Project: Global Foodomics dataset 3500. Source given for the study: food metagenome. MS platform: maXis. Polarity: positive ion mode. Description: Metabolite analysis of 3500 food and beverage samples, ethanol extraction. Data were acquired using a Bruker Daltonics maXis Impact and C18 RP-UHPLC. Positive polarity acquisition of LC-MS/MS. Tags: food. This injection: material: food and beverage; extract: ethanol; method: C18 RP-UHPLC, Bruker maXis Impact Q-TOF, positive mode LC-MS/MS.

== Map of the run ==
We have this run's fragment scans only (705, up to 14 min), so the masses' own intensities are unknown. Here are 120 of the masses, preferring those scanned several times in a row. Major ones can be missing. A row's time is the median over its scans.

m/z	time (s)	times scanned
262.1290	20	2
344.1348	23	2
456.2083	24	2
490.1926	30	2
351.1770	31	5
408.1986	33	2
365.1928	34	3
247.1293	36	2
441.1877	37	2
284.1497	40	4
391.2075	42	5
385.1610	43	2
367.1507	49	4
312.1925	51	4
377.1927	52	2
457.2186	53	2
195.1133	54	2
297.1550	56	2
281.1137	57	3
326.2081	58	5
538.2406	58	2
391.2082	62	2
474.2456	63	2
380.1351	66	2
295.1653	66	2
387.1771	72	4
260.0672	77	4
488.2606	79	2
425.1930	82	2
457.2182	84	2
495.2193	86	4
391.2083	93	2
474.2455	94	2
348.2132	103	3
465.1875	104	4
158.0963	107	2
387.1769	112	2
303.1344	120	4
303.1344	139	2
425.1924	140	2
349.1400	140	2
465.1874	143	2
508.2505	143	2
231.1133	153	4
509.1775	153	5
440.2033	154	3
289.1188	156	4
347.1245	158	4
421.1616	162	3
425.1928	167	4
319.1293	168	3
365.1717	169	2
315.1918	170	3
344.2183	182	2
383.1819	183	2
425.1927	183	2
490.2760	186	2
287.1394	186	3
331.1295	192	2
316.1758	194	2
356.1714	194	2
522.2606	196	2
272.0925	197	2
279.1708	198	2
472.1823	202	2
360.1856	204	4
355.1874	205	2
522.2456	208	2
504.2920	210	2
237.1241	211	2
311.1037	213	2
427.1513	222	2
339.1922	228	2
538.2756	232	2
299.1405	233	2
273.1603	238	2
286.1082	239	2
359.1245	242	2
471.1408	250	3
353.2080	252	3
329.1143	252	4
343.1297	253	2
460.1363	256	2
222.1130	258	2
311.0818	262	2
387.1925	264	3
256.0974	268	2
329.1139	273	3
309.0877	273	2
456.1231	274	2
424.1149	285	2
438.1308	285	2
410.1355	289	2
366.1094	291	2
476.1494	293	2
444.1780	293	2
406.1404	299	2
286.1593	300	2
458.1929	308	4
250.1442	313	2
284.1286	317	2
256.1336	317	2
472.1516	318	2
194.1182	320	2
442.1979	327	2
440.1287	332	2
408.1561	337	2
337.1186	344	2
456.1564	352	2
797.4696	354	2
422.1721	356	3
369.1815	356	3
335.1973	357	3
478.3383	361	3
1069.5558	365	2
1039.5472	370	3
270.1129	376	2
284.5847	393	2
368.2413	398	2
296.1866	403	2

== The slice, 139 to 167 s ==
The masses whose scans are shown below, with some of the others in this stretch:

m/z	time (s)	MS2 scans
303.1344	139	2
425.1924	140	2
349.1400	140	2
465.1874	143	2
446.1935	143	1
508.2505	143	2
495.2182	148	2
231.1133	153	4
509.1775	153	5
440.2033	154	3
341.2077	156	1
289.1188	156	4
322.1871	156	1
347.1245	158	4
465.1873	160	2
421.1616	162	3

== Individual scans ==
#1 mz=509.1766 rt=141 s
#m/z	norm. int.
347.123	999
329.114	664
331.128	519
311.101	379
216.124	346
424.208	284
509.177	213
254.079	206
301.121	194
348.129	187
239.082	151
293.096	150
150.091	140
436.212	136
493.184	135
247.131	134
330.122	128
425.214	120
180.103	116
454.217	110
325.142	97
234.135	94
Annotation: Neutral losses: C6H10O5 to 347.123. No formula scored well. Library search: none.

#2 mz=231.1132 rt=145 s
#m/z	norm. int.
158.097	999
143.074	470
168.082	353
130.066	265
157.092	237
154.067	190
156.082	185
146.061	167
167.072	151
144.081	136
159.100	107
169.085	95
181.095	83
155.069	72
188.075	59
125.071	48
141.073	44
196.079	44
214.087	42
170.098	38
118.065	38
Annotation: [M+H]+ of C13H14N2O2, probably Tetrahydroharman-3-carboxylic acid, CC1NC(C(=O)O)Cc2c1[nH]c1ccccc21. A better scan would help confirm this.
Structure candidates for C13H14N2O2 [M+H]+, most likely first: Tetrahydroharman-3-carboxylic acid, CC1NC(C(=O)O)Cc2c1[nH]c1ccccc21, p=80% | not listed, p=20%
Peak assignments: m/z 125.071 C6H9N2O+ | m/z 130.066 C9H8N+ indolylmethyl (quinolinium) | m/z 143.074 C10H9N+• | m/z 144.081 C10H10N+ (loss of C3H5NO2) | m/z 146.061 C9H8NO+ (loss of C4H7NO) | m/z 156.082 C11H10N+ (loss of C2H5NO2) | m/z 158.097 C11H12N+ (loss of C2H3NO2) | m/z 168.082 C12H10N+ (loss of CH5NO2) | m/z 214.087 C13H12NO2+ (loss of NH3)

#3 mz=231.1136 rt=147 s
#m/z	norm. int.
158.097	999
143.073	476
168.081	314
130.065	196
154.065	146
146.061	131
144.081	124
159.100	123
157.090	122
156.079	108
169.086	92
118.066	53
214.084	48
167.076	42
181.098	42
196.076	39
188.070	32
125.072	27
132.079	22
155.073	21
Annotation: Level 2: Tetrahydroharman-3-carboxylic acid | C13H14N2O2 | [M+H]+ | CC1NC(C(=O)O)Cc2c1[nH]c1ccccc21 Isomers are not excluded.
Peak assignments: m/z 130.065 C9H8N+ indolylmethyl (quinolinium) | m/z 143.073 C10H9N+• | m/z 144.081 C10H10N+ (loss of C3H5NO2) | m/z 146.061 C9H8NO+ (loss of C4H7NO) | m/z 154.065 C11H8N+ (loss of C2H7NO2) | m/z 157.090 C11H11N+• | m/z 158.097 C11H12N+ (loss of C2H3NO2) | m/z 168.081 C12H10N+ (loss of CH5NO2) | m/z 188.070 C11H10NO2+ (loss of C2H5N) | m/z 196.076 C13H10NO+ (loss of H2O + NH3)

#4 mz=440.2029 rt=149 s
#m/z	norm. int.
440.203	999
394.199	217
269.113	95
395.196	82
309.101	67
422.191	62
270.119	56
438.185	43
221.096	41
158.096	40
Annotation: Candidate ion formulas, none certain: C20H30N3O8+, score 0.46. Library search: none.

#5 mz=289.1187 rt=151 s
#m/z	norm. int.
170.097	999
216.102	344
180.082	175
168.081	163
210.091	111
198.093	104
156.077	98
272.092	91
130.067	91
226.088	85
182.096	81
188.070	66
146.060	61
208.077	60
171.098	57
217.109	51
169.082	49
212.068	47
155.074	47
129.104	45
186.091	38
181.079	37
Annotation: Likely formula C15H16N2O4 ([M+H]+, ion C15H17N2O4+).
Structure candidates for C15H16N2O4 [M+H]+, most likely first: O=C(O)CCC1NC(C(=O)O)Cc2c1[nH]c1ccccc21, p=49% | O=C(O)CCC1(C(=O)O)NCCc2c1[nH]c1ccccc21, p=9% | not listed, p=42%
Peak assignments: m/z 146.060 C9H8NO+ | m/z 168.081 C12H10N+ | m/z 170.097 C12H12N+ | m/z 188.070 C11H10NO2+ | m/z 198.093 C13H12NO+ (loss of C2H5NO3) | m/z 208.077 C14H10NO+ | m/z 210.091 C14H12NO+ (loss of CH5NO3) | m/z 216.102 C13H14NO2+ (loss of C2H3NO2) | m/z 272.092 C15H14NO4+ (loss of NH3)

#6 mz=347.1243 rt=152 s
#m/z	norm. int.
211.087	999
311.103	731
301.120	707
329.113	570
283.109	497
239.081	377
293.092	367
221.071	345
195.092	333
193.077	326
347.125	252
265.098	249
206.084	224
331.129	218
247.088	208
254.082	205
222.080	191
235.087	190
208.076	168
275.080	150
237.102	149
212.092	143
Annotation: Composition C17H19N2O6+; not identified further.
Peak assignments: m/z 193.077 C13H9N2+ | m/z 195.092 C13H11N2+ | m/z 206.084 C14H10N2+• | m/z 208.076 C14H10NO+ | m/z 211.087 C13H11N2O+ | m/z 221.071 C14H9N2O+ | m/z 222.080 C14H10N2O+• | m/z 235.087 C15H11N2O+ | m/z 237.102 C15H13N2O+ | m/z 239.081 C14H11N2O2+ | m/z 247.088 C16H11N2O+ | m/z 254.082 C15H12NO3+ (loss of C2H7NO3) | m/z 265.098 C16H13N2O2+ | m/z 275.080 C14H13NO5+• | m/z 283.109 C16H15N2O3+ (loss of CH2O2 + H2O) | m/z 293.092 C17H13N2O3+ (loss of 3 H2O) | m/z 301.120 C16H17N2O4+ (loss of CH2O2) | m/z 311.103 C17H15N2O4+ (loss of 2 H2O) | m/z 347.125 C17H19N2O6+ (precursor)

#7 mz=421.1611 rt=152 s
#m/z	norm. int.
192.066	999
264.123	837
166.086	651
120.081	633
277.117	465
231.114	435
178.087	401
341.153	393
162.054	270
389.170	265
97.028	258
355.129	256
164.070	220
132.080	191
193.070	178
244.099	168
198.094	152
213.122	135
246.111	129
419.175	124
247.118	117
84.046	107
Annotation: Small ions: 120.081 C8H10N+, 97.028 C5H5O2+. No formula scored well. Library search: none.

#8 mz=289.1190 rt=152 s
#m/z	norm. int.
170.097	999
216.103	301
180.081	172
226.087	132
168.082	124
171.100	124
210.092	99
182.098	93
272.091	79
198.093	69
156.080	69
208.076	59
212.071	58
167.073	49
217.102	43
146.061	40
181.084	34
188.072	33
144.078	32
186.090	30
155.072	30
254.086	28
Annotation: Likely formula C15H16N2O4 ([M+H]+, ion C15H17N2O4+).
Structure candidates for C15H16N2O4 [M+H]+, most likely first: O=C(O)CCC1NC(C(=O)O)Cc2c1[nH]c1ccccc21, p=49% | O=C(O)CCC1(C(=O)O)NCCc2c1[nH]c1ccccc21, p=9% | not listed, p=42%
Peak assignments: m/z 146.061 C9H8NO+ | m/z 170.097 C12H12N+ | m/z 180.081 C13H10N+ | m/z 198.093 C13H12NO+ (loss of C2H5NO3) | m/z 208.076 C14H10NO+ | m/z 210.092 C14H12NO+ (loss of CH5NO3) | m/z 212.071 C13H10NO2+ (loss of C2H7NO2) | m/z 216.103 C13H14NO2+ (loss of C2H3NO2) | m/z 226.087 C14H12NO2+ (loss of CH5NO2)

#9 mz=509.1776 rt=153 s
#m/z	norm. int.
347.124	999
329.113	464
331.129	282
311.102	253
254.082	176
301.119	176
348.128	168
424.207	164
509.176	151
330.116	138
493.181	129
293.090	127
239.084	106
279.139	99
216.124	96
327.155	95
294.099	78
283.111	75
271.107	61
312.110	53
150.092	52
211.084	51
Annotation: Neutral losses: C6H10O5 to 347.124, C6H12O6 to 329.113. Small ions: 150.092 C9H12NO+. No formula scored well. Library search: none.

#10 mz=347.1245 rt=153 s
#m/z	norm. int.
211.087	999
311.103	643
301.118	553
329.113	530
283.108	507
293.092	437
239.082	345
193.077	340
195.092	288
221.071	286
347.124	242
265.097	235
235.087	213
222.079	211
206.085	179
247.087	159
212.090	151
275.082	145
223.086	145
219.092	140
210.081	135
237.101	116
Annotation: Composition C17H19N2O6+; not identified further.
Peak assignments: m/z 193.077 C13H9N2+ | m/z 195.092 C13H11N2+ | m/z 206.085 C14H10N2+• | m/z 211.087 C13H11N2O+ | m/z 219.092 C15H11N2+ | m/z 221.071 C14H9N2O+ | m/z 222.079 C14H10N2O+• | m/z 235.087 C15H11N2O+ | m/z 239.082 C14H11N2O2+ | m/z 247.087 C16H11N2O+ | m/z 265.097 C16H13N2O2+ | m/z 275.082 C17H11N2O2+ | m/z 283.108 C16H15N2O3+ (loss of CH2O2 + H2O) | m/z 301.118 C16H17N2O4+ (loss of CH2O2) | m/z 311.103 C17H15N2O4+ (loss of 2 H2O) | m/z 329.113 C17H17N2O5+ (loss of H2O) | m/z 347.124 C17H19N2O6+ (precursor)

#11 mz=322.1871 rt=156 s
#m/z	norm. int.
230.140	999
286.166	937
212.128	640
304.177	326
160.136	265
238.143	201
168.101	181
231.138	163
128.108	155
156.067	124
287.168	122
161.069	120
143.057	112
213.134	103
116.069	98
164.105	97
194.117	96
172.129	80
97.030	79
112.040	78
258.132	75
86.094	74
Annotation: Likely formula C14H27NO7 ([M+H]+, ion C14H28NO7+). Class: Carboxylic acids and derivatives.
Structure candidates for C14H27NO7 [M+H]+, most likely first: CCOC(=O)C(CC(C)C)NCC(=O)C(O)C(O)C(O)CO (in silico), p=10% | not listed, p=90%
Peak assignments: m/z 112.040 C5H6NO2+ | m/z 128.108 C7H14NO+ | m/z 156.067 C7H10NO3+ | m/z 194.117 C11H16NO2+ | m/z 212.128 C11H18NO3+ | m/z 230.140 C11H20NO4+ (loss of C3H8O3) | m/z 286.166 C14H24NO5+ (loss of 2 H2O) | m/z 304.177 C14H26NO6+ (loss of H2O)

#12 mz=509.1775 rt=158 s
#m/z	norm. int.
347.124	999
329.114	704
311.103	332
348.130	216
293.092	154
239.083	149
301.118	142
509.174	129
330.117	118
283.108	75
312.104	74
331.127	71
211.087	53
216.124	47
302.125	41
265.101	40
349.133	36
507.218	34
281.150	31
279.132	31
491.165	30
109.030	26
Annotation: Neutral losses: C6H10O5 to 347.124, C6H12O6 to 329.114. No formula scored well. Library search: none.

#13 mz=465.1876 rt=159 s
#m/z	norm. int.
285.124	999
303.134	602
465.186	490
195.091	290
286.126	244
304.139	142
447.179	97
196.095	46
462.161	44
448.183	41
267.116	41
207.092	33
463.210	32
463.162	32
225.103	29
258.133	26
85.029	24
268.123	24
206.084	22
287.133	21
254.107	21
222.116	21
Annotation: Likely formula C22H28N2O9 ([M+H]+, ion C22H29N2O9+). Class: Harmala alkaloids.
Peak assignments: m/z 195.091 C13H11N2+ | m/z 285.124 C16H17N2O3+ | m/z 465.186 C22H29N2O9+ (precursor)

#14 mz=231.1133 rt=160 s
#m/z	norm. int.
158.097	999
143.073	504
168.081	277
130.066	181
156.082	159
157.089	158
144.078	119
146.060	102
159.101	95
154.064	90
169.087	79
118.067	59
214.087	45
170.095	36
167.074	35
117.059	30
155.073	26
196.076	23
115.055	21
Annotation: Neutral formula C13H14N2O2 ([M+H]+); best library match Tetrahydroharman-3-carboxylic acid, SMILES OC(=O)C1Cc2c([nH]c3ccccc23)C(C)N1.
Peak assignments: m/z 130.066 C9H8N+ indolylmethyl (quinolinium) | m/z 143.073 C10H9N+• | m/z 146.060 C9H8NO+ (loss of C4H7NO) | m/z 157.089 C11H11N+• | m/z 158.097 C11H12N+ (loss of C2H3NO2) | m/z 168.081 C12H10N+ (loss of CH5NO2) | m/z 196.076 C13H10NO+ (loss of H2O + NH3) | m/z 214.087 C13H12NO2+ (loss of NH3)

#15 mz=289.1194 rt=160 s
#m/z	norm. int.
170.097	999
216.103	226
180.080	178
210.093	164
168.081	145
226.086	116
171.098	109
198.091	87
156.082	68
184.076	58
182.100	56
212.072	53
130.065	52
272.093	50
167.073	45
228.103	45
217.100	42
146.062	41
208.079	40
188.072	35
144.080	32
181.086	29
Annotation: Likely formula C15H16N2O4 ([M+H]+, ion C15H17N2O4+).
Structure candidates for C15H16N2O4 [M+H]+, most likely first: O=C(O)CCC1NC(C(=O)O)Cc2c1[nH]c1ccccc21, p=49% | O=C(O)CCC1(C(=O)O)NCCc2c1[nH]c1ccccc21, p=9% | not listed, p=42%
Peak assignments: m/z 130.065 C9H8N+ | m/z 156.082 C11H10N+ | m/z 168.081 C12H10N+ | m/z 170.097 C12H12N+ | m/z 184.076 C12H10NO+ | m/z 198.091 C13H12NO+ (loss of C2H5NO3) | m/z 212.072 C13H10NO2+ (loss of C2H7NO2) | m/z 216.103 C13H14NO2+ (loss of C2H3NO2) | m/z 226.086 C14H12NO2+ (loss of CH5NO2) | m/z 228.103 C14H14NO2+ (loss of CH3NO2) | m/z 272.093 C15H14NO4+ (loss of NH3)

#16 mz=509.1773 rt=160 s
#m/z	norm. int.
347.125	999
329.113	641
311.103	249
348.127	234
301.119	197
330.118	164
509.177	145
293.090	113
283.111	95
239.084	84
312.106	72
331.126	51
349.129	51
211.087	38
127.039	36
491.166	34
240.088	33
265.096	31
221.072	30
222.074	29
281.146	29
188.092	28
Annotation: Neutral losses: C6H10O5 to 347.125, C6H12O6 to 329.113. No formula scored well. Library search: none.

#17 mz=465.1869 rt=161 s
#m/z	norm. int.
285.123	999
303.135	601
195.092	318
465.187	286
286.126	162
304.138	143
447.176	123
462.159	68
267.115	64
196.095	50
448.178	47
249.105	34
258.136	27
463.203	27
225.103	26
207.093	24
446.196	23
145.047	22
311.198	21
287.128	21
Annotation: Likely formula C22H28N2O9 ([M+H]+, ion C22H29N2O9+).

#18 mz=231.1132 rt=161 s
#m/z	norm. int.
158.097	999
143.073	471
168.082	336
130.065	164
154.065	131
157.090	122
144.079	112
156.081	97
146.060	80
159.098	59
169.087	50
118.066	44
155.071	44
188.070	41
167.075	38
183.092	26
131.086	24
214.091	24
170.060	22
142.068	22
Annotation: Tetrahydroharman-3-carboxylic acid, C13H14N2O2, [M+H]+, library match (level 2). SMILES c1ccc2[nH]c3c(c2c1)CC(C(=O)O)NC3C. Compound class: Alkaloids and derivatives > Harmala alkaloids.
Peak assignments: m/z 118.066 C8H8N+ | m/z 130.065 C9H8N+ indolylmethyl (quinolinium) | m/z 143.073 C10H9N+• | m/z 146.060 C9H8NO+ (loss of C4H7NO) | m/z 154.065 C11H8N+ (loss of C2H7NO2) | m/z 156.081 C11H10N+ (loss of C2H5NO2) | m/z 157.090 C11H11N+• | m/z 158.097 C11H12N+ (loss of C2H3NO2) | m/z 168.082 C12H10N+ (loss of CH5NO2)

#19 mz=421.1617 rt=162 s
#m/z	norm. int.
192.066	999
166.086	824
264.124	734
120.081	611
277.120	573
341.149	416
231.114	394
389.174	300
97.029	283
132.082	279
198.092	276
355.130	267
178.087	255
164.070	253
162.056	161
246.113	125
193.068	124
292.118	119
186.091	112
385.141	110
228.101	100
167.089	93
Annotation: Neutral losses: 2 H2O to 385.141. Small ions: 97.029 C5H5O2+. No formula scored well. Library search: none.

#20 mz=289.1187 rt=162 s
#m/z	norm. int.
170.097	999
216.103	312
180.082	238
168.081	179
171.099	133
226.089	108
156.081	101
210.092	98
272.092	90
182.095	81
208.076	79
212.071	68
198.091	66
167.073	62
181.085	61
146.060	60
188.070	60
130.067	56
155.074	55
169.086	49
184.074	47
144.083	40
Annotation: Likely formula C15H16N2O4 ([M+H]+, ion C15H17N2O4+).
Structure candidates for C15H16N2O4 [M+H]+, most likely first: O=C(O)CCC1NC(C(=O)O)Cc2c1[nH]c1ccccc21, p=49% | O=C(O)CCC1(C(=O)O)NCCc2c1[nH]c1ccccc21, p=9% | not listed, p=42%
Peak assignments: m/z 146.060 C9H8NO+ | m/z 156.081 C11H10N+ | m/z 168.081 C12H10N+ | m/z 170.097 C12H12N+ | m/z 180.082 C13H10N+ | m/z 198.091 C13H12NO+ (loss of C2H5NO3) | m/z 208.076 C14H10NO+ | m/z 210.092 C14H12NO+ (loss of CH5NO3) | m/z 212.071 C13H10NO2+ (loss of C2H7NO2) | m/z 216.103 C13H14NO2+ (loss of C2H3NO2) | m/z 272.092 C15H14NO4+ (loss of NH3)

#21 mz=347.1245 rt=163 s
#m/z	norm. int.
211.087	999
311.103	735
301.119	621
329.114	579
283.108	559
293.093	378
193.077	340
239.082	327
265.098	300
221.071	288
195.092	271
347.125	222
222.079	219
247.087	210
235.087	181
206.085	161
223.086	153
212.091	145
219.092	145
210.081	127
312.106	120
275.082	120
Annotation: Composition C17H19N2O6+; not identified further.
Peak assignments: m/z 193.077 C13H9N2+ | m/z 195.092 C13H11N2+ | m/z 206.085 C14H10N2+• | m/z 211.087 C13H11N2O+ | m/z 219.092 C15H11N2+ | m/z 221.071 C14H9N2O+ | m/z 222.079 C14H10N2O+• | m/z 223.086 C14H11N2O+ | m/z 235.087 C15H11N2O+ | m/z 239.082 C14H11N2O2+ | m/z 247.087 C16H11N2O+ | m/z 265.098 C16H13N2O2+ | m/z 275.082 C17H11N2O2+ | m/z 283.108 C16H15N2O3+ (loss of CH2O2 + H2O) | m/z 293.093 C17H13N2O3+ (loss of 3 H2O) | m/z 301.119 C16H17N2O4+ (loss of CH2O2) | m/z 311.103 C17H15N2O4+ (loss of 2 H2O) | m/z 329.114 C17H17N2O5+ (loss of H2O) | m/z 347.125 C17H19N2O6+ (precursor)

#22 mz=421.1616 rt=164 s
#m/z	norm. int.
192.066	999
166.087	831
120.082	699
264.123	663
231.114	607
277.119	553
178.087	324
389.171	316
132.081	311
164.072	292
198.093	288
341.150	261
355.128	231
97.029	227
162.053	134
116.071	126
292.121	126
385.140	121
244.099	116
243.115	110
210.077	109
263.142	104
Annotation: Neutral losses: 2 H2O to 385.140. Small ions: 132.081 C9H10N+, 116.071 C5H10NO2+, 97.029 C5H5O2+. No formula scored well. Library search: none.

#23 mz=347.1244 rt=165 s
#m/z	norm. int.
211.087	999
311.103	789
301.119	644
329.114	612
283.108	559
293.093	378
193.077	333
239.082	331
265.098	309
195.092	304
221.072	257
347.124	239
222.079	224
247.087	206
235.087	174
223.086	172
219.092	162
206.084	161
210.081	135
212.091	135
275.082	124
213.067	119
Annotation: Likely formula C17H18N2O6 ([M+H]+, ion C17H19N2O6+).
Structure candidates for C17H18N2O6 [M+H]+, most likely first: O=C(O)c1cc2c([nH]c3ccccc32)c(C(O)CC(O)C(O)CO)n1 (in silico), p=14% | not listed, p=86%
Peak assignments: m/z 193.077 C13H9N2+ | m/z 195.092 C13H11N2+ | m/z 206.084 C14H10N2+• | m/z 211.087 C13H11N2O+ | m/z 213.067 C12H9N2O2+ | m/z 219.092 C15H11N2+ | m/z 221.072 C14H9N2O+ | m/z 222.079 C14H10N2O+• | m/z 235.087 C15H11N2O+ | m/z 239.082 C14H11N2O2+ | m/z 247.087 C16H11N2O+ | m/z 265.098 C16H13N2O2+ | m/z 275.082 C17H11N2O2+ | m/z 283.108 C16H15N2O3+ (loss of CH2O2 + H2O) | m/z 293.093 C17H13N2O3+ (loss of 3 H2O) | m/z 301.119 C16H17N2O4+ (loss of CH2O2) | m/z 311.103 C17H15N2O4+ (loss of 2 H2O) | m/z 329.114 C17H17N2O5+ (loss of H2O) | m/z 347.124 C17H19N2O6+ (precursor)

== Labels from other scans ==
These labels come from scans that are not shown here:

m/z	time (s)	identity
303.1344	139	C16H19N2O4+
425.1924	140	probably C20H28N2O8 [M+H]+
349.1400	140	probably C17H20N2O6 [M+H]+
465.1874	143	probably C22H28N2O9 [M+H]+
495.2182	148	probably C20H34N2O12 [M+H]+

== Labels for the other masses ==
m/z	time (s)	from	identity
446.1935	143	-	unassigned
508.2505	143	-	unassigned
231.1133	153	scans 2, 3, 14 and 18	likely Tetrahydroharman-3-carboxylic acid, C13H14N2O2 [M+H]+
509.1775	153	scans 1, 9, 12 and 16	unassigned
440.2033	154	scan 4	unassigned
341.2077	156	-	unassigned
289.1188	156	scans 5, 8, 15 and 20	probably C15H16N2O4 [M+H]+
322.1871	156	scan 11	probably C14H27NO7 [M+H]+
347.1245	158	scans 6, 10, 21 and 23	probably C17H18N2O6 [M+H]+
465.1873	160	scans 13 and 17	probably C22H28N2O9 [M+H]+
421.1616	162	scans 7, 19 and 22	unassigned